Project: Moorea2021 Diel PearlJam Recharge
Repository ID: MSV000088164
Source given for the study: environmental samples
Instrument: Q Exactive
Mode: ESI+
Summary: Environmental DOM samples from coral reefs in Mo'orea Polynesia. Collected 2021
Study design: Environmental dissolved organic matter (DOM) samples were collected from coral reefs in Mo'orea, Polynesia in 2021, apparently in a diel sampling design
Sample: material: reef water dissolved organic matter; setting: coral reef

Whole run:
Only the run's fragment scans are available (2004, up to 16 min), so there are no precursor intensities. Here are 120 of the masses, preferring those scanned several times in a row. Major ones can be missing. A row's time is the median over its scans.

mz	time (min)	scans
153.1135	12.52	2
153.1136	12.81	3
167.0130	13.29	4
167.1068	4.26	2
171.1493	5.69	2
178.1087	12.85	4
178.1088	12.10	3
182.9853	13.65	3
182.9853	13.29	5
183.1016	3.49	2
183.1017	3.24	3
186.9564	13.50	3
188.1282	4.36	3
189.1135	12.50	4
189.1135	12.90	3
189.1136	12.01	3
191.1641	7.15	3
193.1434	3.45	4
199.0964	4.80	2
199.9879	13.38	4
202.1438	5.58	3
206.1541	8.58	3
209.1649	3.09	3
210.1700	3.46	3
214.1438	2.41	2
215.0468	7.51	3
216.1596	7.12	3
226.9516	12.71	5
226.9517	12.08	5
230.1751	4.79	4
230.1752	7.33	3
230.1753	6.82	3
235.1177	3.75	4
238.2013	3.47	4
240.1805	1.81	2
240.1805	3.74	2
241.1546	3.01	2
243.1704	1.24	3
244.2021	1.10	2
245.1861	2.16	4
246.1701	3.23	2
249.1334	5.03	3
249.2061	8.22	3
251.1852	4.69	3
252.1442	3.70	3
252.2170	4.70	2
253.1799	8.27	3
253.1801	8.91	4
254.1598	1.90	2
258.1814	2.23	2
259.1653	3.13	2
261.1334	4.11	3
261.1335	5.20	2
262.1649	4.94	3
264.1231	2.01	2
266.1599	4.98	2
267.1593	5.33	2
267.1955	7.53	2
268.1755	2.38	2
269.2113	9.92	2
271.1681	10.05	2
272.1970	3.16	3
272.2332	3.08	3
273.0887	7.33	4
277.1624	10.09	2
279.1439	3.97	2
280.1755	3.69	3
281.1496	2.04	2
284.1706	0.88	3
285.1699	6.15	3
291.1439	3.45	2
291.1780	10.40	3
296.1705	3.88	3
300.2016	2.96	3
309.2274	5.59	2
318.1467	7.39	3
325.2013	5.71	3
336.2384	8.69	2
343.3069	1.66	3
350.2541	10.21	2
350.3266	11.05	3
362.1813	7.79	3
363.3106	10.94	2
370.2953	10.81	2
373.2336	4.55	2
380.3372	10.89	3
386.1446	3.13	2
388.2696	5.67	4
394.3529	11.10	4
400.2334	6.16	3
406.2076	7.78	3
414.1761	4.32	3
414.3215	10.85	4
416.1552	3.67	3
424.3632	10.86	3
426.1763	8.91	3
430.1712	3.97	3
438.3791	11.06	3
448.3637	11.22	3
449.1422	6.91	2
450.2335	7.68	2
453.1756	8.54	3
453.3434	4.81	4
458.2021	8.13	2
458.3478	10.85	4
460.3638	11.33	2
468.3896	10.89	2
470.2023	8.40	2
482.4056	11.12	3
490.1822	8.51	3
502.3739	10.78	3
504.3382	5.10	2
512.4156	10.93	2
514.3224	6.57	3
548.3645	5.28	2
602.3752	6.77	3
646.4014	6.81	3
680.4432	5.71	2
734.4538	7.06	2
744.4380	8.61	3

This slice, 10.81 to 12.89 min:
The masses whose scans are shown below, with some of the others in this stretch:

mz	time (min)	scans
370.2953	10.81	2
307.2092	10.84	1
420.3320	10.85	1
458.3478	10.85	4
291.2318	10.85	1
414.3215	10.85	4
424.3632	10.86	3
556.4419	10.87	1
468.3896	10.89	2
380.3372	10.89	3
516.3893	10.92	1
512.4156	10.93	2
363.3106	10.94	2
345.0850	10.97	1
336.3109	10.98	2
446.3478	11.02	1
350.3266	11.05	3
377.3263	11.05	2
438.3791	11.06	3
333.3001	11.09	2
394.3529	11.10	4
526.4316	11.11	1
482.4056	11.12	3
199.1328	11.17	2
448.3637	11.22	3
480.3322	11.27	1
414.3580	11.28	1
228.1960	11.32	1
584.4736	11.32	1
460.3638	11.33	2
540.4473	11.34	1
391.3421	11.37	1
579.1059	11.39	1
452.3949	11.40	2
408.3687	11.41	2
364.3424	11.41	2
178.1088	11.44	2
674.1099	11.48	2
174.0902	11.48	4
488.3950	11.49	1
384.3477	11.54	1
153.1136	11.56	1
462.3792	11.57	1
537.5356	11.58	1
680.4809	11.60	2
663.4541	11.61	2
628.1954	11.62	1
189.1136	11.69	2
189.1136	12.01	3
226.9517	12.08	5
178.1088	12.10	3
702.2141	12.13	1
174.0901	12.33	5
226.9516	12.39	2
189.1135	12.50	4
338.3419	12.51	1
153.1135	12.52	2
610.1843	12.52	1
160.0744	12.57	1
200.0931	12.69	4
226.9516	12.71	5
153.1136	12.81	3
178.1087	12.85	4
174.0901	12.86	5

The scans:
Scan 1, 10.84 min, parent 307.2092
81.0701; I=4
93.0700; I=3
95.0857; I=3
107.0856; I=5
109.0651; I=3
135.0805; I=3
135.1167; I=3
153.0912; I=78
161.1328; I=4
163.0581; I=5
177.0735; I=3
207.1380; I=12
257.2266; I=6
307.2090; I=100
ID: Small ions: 107.0856 C8H11+, 81.0701 C6H9+.

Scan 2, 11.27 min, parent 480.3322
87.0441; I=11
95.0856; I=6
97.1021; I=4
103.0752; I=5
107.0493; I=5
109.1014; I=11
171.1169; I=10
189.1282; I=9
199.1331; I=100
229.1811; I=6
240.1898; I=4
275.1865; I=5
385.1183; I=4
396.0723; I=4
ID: Tentative composition C27H46NO6+. This scan alone may not settle the call.
Assigned peaks: 87.0441 C4H7O2+; 95.0856 C7H11+; 97.1021 C7H13+; 103.0752 C5H11O2+; 107.0493 C7H7O+; 109.1014 C8H13+; 171.1169 C13H15+; 189.1282 C13H17O+; 199.1331 C11H19O3+; 275.1865 C14H27O5+

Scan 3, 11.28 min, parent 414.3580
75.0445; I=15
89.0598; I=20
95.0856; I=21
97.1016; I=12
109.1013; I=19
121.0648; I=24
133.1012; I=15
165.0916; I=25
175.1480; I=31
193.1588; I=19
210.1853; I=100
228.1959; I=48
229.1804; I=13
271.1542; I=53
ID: Tentative composition C24H48NO4+.
Assigned peaks: 75.0445 C3H7O2+; 95.0856 C7H11+; 97.1016 C7H13+; 109.1013 C8H13+; 121.0648 C8H9O+; 133.1012 C10H13+; 165.0916 C10H13O2+; 175.1480 C13H19+; 193.1588 C13H21O+; 210.1853 C13H24NO+; 228.1959 C13H26NO2+; 229.1804 C13H25O3+

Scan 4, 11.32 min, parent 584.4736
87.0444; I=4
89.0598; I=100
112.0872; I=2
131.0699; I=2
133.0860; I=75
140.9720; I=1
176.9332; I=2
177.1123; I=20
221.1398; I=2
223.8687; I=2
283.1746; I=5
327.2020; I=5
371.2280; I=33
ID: Tentatively CCCCCCCCCCCCCCOCCOCCOCCOCCOCCOCCOCCOCCO or a related isomer (C30H62O9, [M+NH4]+). Class: Organooxygen compounds.
Assigned peaks: 89.0598 C4H9O2+; 133.0860 C6H13O3+; 177.1123 C8H17O4+; 283.1746 C12H27O7+; 327.2020 C14H31O8+; 371.2280 C16H35O9+

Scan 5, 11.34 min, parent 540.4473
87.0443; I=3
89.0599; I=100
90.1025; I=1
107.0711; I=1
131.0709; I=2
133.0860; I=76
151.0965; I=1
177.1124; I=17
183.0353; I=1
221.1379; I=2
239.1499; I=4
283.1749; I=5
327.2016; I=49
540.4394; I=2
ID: Tentatively CCCCCCCCCCCCCCOCCOCCOCCOCCOCCOCCOCCO or a related isomer (C28H58O8, [M+NH4]+). Class: Organooxygen compounds.
Assigned peaks: 283.1749 C12H27O7+; 327.2016 C14H31O8+

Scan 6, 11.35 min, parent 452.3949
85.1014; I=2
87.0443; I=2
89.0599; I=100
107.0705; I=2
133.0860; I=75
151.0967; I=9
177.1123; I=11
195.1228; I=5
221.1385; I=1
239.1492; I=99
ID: Likely CCCCCCCCCCCCCCOCCOCCOCCOCCOCCO or a close isomer (C24H50O6, [M+NH4]+). Class: Organooxygen compounds.
Assigned peaks: 151.0967 C6H15O4+; 195.1228 C8H19O5+; 239.1492 C10H23O6+

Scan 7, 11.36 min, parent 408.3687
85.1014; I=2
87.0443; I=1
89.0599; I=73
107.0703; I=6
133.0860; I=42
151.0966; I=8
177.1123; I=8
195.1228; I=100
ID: Tentatively 2-[2-[2-(2-tetradecoxyethoxy)ethoxy]ethoxy]ethanol, CCCCCCCCCCCCCCOCCOCCOCCOCCO or a related isomer (C22H46O5, [M+NH4]+). Class: Organooxygen compounds.
Assigned peaks: 107.0703 C4H11O3+; 151.0966 C6H15O4+; 195.1228 C8H19O5+

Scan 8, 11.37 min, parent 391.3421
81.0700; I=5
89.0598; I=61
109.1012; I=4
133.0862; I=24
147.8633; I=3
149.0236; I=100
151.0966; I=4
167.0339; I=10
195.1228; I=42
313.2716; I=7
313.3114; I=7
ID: Elutes with scan 7, and the two masses fit one molecule, C22H46O5, as [M+NH4]+ there and [M+H]+ here. The ion is then C22H47O5+.
Assigned peaks: 81.0700 C6H9+; 109.1012 C8H13+; 151.0966 C6H15O4+; 195.1228 C8H19O5+; 313.3114 C20H41O2+ (C2H6O3 lost)

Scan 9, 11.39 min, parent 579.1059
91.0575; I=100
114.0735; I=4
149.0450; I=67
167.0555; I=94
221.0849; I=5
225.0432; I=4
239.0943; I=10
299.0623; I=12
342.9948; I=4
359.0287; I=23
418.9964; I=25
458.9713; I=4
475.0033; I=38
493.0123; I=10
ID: Reads as siloxane background ion.

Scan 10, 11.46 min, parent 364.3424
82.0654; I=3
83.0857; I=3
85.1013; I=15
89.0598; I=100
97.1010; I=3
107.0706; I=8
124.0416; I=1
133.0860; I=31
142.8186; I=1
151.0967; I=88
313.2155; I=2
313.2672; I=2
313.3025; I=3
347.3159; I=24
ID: Tentatively 2-[2-(2-tetradecoxyethoxy)ethoxy]ethanol, CCCCCCCCCCCCCCOCCOCCOCCO or a related isomer (C20H42O4, [M+NH4]+). Class: Organooxygen compounds.
Assigned peaks: 85.1013 C6H13+; 107.0706 C4H11O3+; 151.0967 C6H15O4+; 347.3159 C20H43O4+ (NH3 lost)

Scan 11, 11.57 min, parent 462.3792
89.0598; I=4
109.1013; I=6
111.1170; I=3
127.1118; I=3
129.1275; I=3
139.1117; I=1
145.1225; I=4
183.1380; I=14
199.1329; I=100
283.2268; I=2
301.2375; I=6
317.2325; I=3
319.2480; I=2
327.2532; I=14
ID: Tentative composition C25H52NO6+.
Assigned peaks: 109.1013 C8H13+; 145.1225 C8H17O2+; 183.1380 C11H19O2+; 199.1329 C11H19O3+; 301.2375 C17H33O4+

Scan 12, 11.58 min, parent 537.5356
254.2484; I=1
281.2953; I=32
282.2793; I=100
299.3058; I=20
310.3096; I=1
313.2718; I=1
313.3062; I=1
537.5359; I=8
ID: Likely N-[2-(hexadecanoylamino)ethyl]hexadecanamide, CCCCCCCCCCCCCCCC(=O)NCCNC(=O)CCCCCCCCCCCCCCC or a close isomer (C34H68N2O2, [M+H]+). Class: Fatty Acyls.
Assigned peaks: 281.2953 C18H37N2+; 282.2793 C18H36NO+; 299.3058 C18H39N2O+; 537.5359 C34H69N2O2+ (precursor)

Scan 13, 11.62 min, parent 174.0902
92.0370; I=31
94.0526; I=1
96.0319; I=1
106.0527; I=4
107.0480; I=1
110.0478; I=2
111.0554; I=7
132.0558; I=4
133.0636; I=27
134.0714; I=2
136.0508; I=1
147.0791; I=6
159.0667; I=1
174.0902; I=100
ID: Neutral losses: HCN to 147.0791. Small ions: 134.0714 C7H8N3+, 132.0558 C7H6N3+.

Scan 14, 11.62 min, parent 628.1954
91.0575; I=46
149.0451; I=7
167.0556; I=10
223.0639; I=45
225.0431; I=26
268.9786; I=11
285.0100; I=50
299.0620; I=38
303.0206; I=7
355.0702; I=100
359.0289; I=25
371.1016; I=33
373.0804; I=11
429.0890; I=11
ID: Reads as siloxane background ion.

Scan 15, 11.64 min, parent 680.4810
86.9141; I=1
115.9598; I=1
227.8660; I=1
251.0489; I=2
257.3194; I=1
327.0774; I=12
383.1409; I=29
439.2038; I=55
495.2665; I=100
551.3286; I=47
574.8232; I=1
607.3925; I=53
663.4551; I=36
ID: [M+NH4]+ of C42H63O4P, probably Tris(2,4-di-tert-butylphenyl)phosphate, CC(C)(C)c1ccc(OP(=O)(Oc2ccc(C(C)(C)C)cc2C(C)(C)C)Oc2ccc(C(C)(C)C)cc2C(C)(C)C)c(C(C)(C)C)c1. Class: Organic phosphoric acids and derivatives.
Assigned peaks: 327.0774 C18H16O4P+; 383.1409 C22H24O4P+; 439.2038 C26H32O4P+; 495.2665 C30H40O4P+; 551.3286 C34H48O4P+; 607.3925 C38H56O4P+ (C4H11N lost); 663.4551 C42H64O4P+ (NH3 lost)
Ranked candidates for C42H63O4P [M+NH4]+: Tris(2,4-di-tert-butylphenyl)phosphate, CC(C)(C)c1ccc(OP(=O)(Oc2ccc(C(C)(C)C)cc2C(C)(C)C)Oc2ccc(C(C)(C)C)cc2C(C)(C)C)c(C(C)(C)C)c1: 0.84; none of these: 0.16

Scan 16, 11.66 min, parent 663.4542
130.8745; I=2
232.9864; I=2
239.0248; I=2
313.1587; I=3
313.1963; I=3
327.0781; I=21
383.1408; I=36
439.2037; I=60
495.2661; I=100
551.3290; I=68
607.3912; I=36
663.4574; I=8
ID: Appears at about the same time as scan 15, and the two masses fit one molecule, C42H63O4P, as [M+NH4]+ there and [M+H]+ here. Level 2: Tris(2,4-di-tert-butylphenyl)phosphate | C42H63O4P | [M+H]+ | CC(C)(C)c1ccc(OP(=O)(Oc2ccc(C(C)(C)C)cc2C(C)(C)C)Oc2ccc(C(C)(C)C)cc2C(C)(C)C)c(C(C)(C)C)c1. Compound class: Organic acids and derivatives > Organic phosphoric acids and derivatives.
Assigned peaks: 383.1408 C22H24O4P+; 439.2037 C26H32O4P+; 495.2661 C30H40O4P+; 551.3290 C34H48O4P+; 607.3912 C38H56O4P+ (C4H8 lost); 663.4574 C42H64O4P+ (precursor)

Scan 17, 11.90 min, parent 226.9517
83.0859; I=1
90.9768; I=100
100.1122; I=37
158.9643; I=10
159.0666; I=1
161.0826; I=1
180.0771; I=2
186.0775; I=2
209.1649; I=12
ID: Reads as salt cluster ion. This scan alone may not settle the call.

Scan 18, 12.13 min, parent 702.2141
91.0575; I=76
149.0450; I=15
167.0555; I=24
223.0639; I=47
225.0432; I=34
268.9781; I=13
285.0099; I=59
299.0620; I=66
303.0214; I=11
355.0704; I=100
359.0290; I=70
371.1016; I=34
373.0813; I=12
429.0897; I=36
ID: Reads as siloxane background ion.

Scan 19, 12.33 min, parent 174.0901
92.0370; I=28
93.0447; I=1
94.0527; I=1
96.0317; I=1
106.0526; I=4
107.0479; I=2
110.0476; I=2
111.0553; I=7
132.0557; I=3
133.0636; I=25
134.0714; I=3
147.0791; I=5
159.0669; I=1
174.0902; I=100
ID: Neutral losses: HCN to 147.0791. Small ions: 134.0714 C7H8N3+, 132.0557 C7H6N3+.

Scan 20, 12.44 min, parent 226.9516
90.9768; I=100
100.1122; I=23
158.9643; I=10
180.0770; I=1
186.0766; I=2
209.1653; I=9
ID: Reads as salt cluster ion.

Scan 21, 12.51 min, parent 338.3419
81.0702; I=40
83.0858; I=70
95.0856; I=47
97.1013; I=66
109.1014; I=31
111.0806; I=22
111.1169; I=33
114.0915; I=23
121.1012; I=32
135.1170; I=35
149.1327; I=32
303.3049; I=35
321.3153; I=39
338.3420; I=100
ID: Ion C22H44NO+, likely [M+H]+ of C22H43NO; structure open. Class: Fatty Acyls.
Assigned peaks: 81.0702 C6H9+; 83.0858 C6H11+; 95.0856 C7H11+; 97.1013 C7H13+; 109.1014 C8H13+; 111.0806 C7H11O+; 111.1169 C8H15+; 114.0915 C6H12NO+; 121.1012 C9H13+; 135.1170 C10H15+; 149.1327 C11H17+; 303.3049 C22H39+ (H2O + NH3 lost); 321.3153 C22H41O+ (NH3 lost); 338.3420 C22H44NO+ (precursor)

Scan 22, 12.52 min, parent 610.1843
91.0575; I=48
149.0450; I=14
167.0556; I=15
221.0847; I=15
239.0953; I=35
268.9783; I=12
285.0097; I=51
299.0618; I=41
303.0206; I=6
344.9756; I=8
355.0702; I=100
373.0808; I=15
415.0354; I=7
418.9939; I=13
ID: Reads as siloxane background ion.

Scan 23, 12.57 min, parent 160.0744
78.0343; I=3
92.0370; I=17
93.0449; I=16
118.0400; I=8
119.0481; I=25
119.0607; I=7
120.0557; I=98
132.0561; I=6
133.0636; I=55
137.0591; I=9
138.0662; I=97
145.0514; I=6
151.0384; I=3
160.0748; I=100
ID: Neutral losses: HCN to 133.0636. Small ions: 145.0514 C7H5N4+, 132.0561 C7H6N3+, 120.0557 C6H6N3+, 119.0607 C7H7N2+, 118.0400 C6H4N3+, 93.0449 C5H5N2+.

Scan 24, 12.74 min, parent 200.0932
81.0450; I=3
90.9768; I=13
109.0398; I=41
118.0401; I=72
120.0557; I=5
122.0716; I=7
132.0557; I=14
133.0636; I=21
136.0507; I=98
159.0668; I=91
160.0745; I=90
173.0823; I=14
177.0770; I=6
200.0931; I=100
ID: Ion formula C10H10N5+; adduct and structure open.
Assigned peaks: 118.0401 C6H4N3+ (C4H6N2 lost); 120.0557 C6H6N3+ (C4H4N2 lost); 122.0716 C6H8N3+ (C4H2N2 lost); 132.0557 C7H6N3+ (C3H4N2 lost); 133.0636 C7H7N3+•; 159.0668 C8H7N4+ (C2H3N lost); 160.0745 C8H8N4+•; 173.0823 C9H9N4+ (HCN lost); 200.0931 C10H10N5+ (precursor)

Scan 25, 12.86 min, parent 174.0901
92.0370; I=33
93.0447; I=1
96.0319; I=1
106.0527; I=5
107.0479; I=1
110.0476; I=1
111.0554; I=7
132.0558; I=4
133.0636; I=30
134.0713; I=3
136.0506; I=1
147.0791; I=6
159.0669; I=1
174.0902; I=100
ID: Neutral losses: HCN to 147.0791. Small ions: 134.0713 C7H8N3+, 132.0558 C7H6N3+.

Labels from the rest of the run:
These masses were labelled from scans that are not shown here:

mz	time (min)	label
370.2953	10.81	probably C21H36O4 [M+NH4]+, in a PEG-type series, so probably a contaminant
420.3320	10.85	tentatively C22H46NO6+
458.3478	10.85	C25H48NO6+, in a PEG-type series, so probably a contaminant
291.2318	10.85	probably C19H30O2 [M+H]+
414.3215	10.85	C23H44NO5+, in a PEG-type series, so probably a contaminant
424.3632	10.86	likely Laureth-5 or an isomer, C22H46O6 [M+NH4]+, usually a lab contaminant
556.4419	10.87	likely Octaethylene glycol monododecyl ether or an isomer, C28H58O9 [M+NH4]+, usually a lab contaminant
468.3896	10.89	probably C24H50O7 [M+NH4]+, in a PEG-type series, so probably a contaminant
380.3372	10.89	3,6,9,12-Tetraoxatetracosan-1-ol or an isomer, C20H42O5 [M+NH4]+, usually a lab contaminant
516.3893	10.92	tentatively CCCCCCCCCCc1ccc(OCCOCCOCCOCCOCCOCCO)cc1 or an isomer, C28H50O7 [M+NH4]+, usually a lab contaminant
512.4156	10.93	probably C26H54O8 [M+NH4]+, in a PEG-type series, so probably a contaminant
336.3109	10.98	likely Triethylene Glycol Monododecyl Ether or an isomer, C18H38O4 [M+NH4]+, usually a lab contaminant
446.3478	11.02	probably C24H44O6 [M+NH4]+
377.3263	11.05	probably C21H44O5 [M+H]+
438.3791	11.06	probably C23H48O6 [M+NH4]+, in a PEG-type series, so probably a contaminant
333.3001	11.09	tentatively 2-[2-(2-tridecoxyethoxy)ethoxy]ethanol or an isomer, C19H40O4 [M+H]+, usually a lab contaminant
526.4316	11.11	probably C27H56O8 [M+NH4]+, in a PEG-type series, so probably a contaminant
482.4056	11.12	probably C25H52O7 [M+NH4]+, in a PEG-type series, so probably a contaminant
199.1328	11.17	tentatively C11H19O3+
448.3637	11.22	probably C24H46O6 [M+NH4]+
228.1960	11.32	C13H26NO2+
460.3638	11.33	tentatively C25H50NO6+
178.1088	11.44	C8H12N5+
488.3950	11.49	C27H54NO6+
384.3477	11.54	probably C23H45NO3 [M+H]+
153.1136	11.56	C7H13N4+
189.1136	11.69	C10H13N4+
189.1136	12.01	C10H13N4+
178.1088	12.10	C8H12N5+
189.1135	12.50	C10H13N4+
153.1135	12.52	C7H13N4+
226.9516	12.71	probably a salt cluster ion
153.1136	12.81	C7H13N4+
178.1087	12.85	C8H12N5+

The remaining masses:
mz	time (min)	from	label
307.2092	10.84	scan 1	unassigned
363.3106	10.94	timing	probably [M+H]+ of the molecule that gives 380.3372 (3,6,9,12-Tetraoxatetracosan-1-ol or an isomer), usually a lab contaminant
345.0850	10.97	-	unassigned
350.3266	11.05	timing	probably [M+NH4]+ of the molecule that gives 333.3001 (tentatively 2-[2-(2-tridecoxyethoxy)ethoxy]ethanol or an isomer), usually a lab contaminant
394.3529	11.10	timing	probably [M+NH4]+ of the molecule that gives 377.3263 (C21H44O5)
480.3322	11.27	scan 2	tentatively C27H46NO6+
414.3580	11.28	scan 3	tentatively C24H48NO4+
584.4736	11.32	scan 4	tentatively CCCCCCCCCCCCCCOCCOCCOCCOCCOCCOCCOCCOCCO or an isomer, C30H62O9 [M+NH4]+, usually a lab contaminant
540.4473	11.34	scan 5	tentatively CCCCCCCCCCCCCCOCCOCCOCCOCCOCCOCCOCCO or an isomer, C28H58O8 [M+NH4]+, usually a lab contaminant
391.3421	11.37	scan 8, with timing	probably [M+H]+ of the molecule that gives 408.3687 (C22H46O5), usually a lab contaminant
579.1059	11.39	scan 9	probably a siloxane background ion
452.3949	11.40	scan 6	likely CCCCCCCCCCCCCCOCCOCCOCCOCCOCCO or an isomer, C24H50O6 [M+NH4]+, usually a lab contaminant
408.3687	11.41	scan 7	tentatively 2-[2-[2-(2-tetradecoxyethoxy)ethoxy]ethoxy]ethanol or an isomer, C22H46O5 [M+NH4]+, usually a lab contaminant
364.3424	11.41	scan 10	tentatively 2-[2-(2-tetradecoxyethoxy)ethoxy]ethanol or an isomer, C20H42O4 [M+NH4]+, usually a lab contaminant
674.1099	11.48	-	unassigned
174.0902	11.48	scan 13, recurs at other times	unassigned (perhaps background, or a peak's tail)
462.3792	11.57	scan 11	tentatively C25H52NO6+
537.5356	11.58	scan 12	likely N-[2-(hexadecanoylamino)ethyl]hexadecanamide or an isomer, C34H68N2O2 [M+H]+, usually a lab contaminant
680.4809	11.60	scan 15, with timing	probably [M+NH4]+ of the molecule that gives 663.4541 (putatively Tris(2,4-di-tert-butylphenyl)phosphate), usually a lab contaminant
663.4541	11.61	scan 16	putatively Tris(2,4-di-tert-butylphenyl)phosphate, C42H63O4P [M+H]+, usually a lab contaminant
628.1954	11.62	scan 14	probably a siloxane background ion
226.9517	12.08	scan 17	probably a salt cluster ion
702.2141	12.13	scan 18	probably a siloxane background ion
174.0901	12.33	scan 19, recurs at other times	unassigned (perhaps background, or a peak's tail)
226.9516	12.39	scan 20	probably a salt cluster ion
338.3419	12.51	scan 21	probably C22H43NO [M+H]+
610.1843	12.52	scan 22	probably a siloxane background ion
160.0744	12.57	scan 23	unassigned
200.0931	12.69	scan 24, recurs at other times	C10H10N5+ (perhaps background, or a peak's tail)
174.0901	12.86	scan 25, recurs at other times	unassigned (perhaps background, or a peak's tail)

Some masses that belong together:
- At 10.89 min, 2 masses probably come from one molecule, 3,6,9,12-Tetraoxatetracosan-1-ol or an isomer (C20H42O5), usually a lab contaminant: 380.3372 [M+NH4]+ and 363.3106 [M+H]+.
- At 11.05 min, 2 masses probably come from one molecule, C21H44O5: 377.3263 [M+H]+ and 394.3529 [M+NH4]+.
- At 11.09 min, 2 masses probably come from one molecule, tentatively 2-[2-(2-tridecoxyethoxy)ethoxy]ethanol or an isomer (C19H40O4), usually a lab contaminant: 333.3001 [M+H]+ and 350.3266 [M+NH4]+.
- At 11.41 min, 2 masses probably come from one molecule, tentatively 2-[2-[2-(2-tetradecoxyethoxy)ethoxy]ethoxy]ethanol or an isomer (C22H46O5), usually a lab contaminant: 408.3687 [M+NH4]+ and 391.3421 [M+H]+.
- At 11.61 min, 2 masses probably come from one molecule, putatively Tris(2,4-di-tert-butylphenyl)phosphate (C42H63O4P), usually a lab contaminant: 663.4541 [M+H]+ and 680.4809 [M+NH4]+.